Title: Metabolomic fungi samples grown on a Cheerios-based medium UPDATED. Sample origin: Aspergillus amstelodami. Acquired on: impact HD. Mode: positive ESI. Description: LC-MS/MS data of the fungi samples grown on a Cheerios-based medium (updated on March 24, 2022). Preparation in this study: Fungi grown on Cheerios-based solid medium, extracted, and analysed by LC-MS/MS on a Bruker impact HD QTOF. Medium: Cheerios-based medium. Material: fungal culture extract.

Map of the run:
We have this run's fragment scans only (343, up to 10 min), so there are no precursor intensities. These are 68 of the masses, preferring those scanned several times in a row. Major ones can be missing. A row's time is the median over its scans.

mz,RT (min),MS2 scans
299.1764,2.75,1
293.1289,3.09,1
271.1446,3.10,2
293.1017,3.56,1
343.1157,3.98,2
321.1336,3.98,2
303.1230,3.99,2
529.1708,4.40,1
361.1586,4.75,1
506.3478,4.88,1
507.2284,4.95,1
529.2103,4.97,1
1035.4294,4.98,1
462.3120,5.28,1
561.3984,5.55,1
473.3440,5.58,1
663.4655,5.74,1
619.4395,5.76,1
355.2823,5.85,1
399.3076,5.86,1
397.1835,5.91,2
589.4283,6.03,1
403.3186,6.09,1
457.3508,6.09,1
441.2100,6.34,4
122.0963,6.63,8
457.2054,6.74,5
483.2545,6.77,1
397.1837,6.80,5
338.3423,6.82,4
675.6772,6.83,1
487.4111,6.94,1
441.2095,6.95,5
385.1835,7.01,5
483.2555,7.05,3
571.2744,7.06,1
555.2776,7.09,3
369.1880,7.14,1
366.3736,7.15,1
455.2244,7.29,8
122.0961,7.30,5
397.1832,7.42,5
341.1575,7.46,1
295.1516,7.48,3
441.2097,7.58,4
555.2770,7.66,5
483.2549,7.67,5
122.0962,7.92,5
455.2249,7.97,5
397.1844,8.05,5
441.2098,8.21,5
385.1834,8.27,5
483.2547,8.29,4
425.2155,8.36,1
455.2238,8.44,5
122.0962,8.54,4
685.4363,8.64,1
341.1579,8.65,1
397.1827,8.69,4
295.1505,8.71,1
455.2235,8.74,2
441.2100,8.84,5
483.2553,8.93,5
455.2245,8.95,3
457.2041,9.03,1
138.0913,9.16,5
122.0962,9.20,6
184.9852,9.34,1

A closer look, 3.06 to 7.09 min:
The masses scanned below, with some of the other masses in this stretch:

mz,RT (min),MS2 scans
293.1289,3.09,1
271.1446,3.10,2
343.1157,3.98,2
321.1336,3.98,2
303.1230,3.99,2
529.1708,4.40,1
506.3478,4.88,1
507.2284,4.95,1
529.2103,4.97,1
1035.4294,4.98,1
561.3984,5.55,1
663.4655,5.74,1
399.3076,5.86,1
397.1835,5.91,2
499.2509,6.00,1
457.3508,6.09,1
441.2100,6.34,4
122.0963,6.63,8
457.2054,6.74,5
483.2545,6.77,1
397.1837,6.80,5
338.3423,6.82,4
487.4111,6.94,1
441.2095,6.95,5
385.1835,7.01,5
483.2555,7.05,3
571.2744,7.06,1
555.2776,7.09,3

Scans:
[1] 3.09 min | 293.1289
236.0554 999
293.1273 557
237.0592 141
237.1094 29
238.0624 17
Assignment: Likely Quinolactacin A, CCC(C)C1N=C(O)c2c1n(C)c1ccccc1c2=O (C16H18N2O2, [M+Na]+).
Peak assignments:
- 236.0554 C12H9N2NaO2+•
- 293.1273 C16H18N2NaO2+ (precursor)
Candidates for C16H18N2O2 [M+Na]+, with the chance of each:
- Quinolactacin A, CCC(C)C1N=C(O)c2c1n(C)c1ccccc1c2=O: 74%
- Quinolactacin E, CC(C)CC1NC(=O)c2c1n(C)c1ccccc1c2=O: 4%
- none of these: 22%

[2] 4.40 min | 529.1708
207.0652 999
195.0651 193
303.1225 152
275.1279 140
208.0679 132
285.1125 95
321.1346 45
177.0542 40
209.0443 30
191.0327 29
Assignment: Tentatively COc1c(C)c2c(c(O)c1CC=C(C)CCC(=O)OC1c3cc(O)cc(O)c3C(=O)OC1(C)O)C(=O)OC2 (C27H28O11, [M+H]+). Class: Isocoumarans.
Peak assignments:
- 195.0651 C10H11O4+
- 207.0652 C11H11O4+
- 275.1279 C16H19O4+
- 285.1125 C17H17O4+
- 303.1225 C17H19O5+
- 321.1346 C17H21O6+
Candidates for C27H28O11 [M+H]+, with the chance of each:
- COc1c(C)c2c(c(O)c1CC=C(C)CCC(=O)OC1c3cc(O)cc(O)c3C(=O)OC1(C)O)C(=O)OC2: 52%
- COc1c(CC=C(C)CCC(=O)OC2c3cc(O)cc(O)c3C(=O)OC2(C)O)c(O)c(C)c2c1C(=O)OC2 (in silico): 4%
- none of these: 44%

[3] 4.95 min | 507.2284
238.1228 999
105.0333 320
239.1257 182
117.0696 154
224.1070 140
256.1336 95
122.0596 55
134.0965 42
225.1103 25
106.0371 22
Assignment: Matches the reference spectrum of Asperphenamate. Formula C32H30N2O4, ion [M+H]+, structure O=C(NC(COC(=O)C(Cc1ccccc1)NC(=O)c1ccccc1)Cc1ccccc1)c1ccccc1. Belongs to Organic acids and derivatives > Carboxylic acids and derivatives.
Peak assignments:
- 105.0333 C7H5O+ benzoyl
- 117.0696 C9H9+
- 122.0596 C7H8NO+ (*NC(=O)c1ccccc1)
- 134.0965 C9H12N+
- 224.1070 C15H14NO+ (*C(Cc1ccccc1)NC(=O)c1ccccc1)
- 238.1228 C16H16NO+ (*CC(Cc1ccccc1)NC(=O)c1ccccc1)
- 256.1336 C16H18NO2+

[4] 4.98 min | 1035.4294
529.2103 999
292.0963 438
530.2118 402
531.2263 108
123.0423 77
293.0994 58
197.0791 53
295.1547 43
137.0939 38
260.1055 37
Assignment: Elutes with scan 3, and the two masses fit one molecule, C32H30N2O4, as [M+H]+ there and [2M+Na]+ here. That would make the ion C64H60N4NaO8+.

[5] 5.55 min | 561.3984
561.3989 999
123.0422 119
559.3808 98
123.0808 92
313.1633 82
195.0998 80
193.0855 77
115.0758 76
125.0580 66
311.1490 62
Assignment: Ion formula probably C28H58NaO9+. Another ion of the same compound would help confirm this.
Peak assignments:
- 115.0758 C6H11O2+
- 123.0808 C8H11O+
- 125.0580 C5H10NaO2+
- 561.3989 C28H58NaO9+ (precursor)

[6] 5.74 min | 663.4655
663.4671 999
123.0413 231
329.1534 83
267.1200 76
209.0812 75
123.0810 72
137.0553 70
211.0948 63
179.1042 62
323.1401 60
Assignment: Fragments with one fitting formula: 123.0810 C8H11O+. No confident formula. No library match.

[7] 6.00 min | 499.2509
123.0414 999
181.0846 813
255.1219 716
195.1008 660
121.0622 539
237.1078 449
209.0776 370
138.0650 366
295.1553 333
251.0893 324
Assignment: No confident formula. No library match.

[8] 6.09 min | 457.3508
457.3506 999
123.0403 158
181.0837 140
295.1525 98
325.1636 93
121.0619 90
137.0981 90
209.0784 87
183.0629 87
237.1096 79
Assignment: No confident formula. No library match.

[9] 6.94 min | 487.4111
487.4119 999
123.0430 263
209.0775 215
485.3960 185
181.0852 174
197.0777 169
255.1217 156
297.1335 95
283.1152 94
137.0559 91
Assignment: No confident formula. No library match.

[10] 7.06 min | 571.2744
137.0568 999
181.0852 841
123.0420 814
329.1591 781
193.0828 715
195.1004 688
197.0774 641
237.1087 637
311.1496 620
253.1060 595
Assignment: Candidate ion formulas, none certain: C26H44NaO12+, score 0.09. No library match.

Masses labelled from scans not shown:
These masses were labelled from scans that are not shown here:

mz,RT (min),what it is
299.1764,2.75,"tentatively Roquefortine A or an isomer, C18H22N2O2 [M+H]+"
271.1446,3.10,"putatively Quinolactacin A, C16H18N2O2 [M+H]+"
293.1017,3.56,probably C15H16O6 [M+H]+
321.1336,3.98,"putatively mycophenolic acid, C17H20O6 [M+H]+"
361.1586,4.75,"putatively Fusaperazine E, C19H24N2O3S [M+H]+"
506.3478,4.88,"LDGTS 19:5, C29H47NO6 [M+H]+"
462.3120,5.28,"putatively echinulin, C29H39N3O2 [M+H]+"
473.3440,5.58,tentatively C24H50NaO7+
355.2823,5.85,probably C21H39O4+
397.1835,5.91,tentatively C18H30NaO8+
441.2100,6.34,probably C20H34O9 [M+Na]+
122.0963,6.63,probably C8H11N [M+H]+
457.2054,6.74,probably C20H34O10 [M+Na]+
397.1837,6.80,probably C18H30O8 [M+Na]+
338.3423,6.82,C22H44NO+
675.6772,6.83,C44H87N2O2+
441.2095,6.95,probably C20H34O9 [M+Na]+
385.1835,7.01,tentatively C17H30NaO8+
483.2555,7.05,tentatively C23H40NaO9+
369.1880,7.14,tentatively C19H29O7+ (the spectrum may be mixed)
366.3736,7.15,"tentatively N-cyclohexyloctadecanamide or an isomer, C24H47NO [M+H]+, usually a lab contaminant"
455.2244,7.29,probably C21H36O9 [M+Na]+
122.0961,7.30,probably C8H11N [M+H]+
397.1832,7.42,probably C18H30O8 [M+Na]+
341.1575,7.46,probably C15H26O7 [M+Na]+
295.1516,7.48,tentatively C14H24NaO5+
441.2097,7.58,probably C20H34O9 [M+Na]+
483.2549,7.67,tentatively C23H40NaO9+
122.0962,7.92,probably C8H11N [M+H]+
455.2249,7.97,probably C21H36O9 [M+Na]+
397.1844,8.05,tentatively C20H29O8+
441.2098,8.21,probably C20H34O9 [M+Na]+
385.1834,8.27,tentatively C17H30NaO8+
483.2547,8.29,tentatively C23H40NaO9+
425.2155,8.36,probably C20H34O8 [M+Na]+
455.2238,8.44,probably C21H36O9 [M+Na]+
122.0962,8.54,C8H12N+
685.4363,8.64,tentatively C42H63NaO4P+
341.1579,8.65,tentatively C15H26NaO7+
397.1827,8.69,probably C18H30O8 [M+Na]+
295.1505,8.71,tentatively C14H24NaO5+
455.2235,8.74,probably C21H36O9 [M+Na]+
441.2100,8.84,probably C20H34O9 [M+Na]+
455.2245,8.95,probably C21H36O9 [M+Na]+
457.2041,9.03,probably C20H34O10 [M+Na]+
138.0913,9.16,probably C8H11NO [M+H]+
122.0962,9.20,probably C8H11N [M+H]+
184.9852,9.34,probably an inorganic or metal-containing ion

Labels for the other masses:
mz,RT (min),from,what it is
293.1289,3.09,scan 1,"likely Quinolactacin A, C16H18N2O2 [M+Na]+"
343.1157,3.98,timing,probably [M+Na]+ of the molecule that gives 321.1336 (putatively mycophenolic acid)
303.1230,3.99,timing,probably [M+H-H2O]+ of the molecule that gives 321.1336 (putatively mycophenolic acid)
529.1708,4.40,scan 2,"tentatively COc1c(C)c2c(c(O)c1CC=C(C)CCC(=O)OC1c3cc(O)cc(O)c3C(=O)OC1(C)O)C(=O)OC2, C27H28O11 [M+H]+"
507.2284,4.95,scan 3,"putatively Asperphenamate, C32H30N2O4 [M+H]+"
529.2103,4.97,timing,probably [M+Na]+ of the molecule that gives 507.2284 (putatively Asperphenamate)
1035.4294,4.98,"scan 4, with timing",probably [2M+Na]+ of the molecule that gives 507.2284 (putatively Asperphenamate)
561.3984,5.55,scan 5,tentatively C28H58NaO9+
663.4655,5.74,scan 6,unassigned
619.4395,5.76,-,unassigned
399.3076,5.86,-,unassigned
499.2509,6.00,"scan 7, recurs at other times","unassigned (perhaps background, or a peak's tail)"
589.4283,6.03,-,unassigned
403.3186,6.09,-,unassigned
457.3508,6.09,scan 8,unassigned
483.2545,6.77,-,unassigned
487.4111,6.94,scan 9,unassigned
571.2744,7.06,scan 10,unassigned
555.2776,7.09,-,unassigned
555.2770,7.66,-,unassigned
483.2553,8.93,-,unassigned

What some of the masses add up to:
- At 3.98 min, 3 masses probably come from one molecule, putatively mycophenolic acid (C17H20O6): 321.1336 [M+H]+, 343.1157 [M+Na]+ and 303.1230 [M+H-H2O]+.
- At 4.95 min, 3 masses probably come from one molecule, putatively Asperphenamate (C32H30N2O4): 507.2284 [M+H]+, 529.2103 [M+Na]+ and 1035.4294 [2M+Na]+.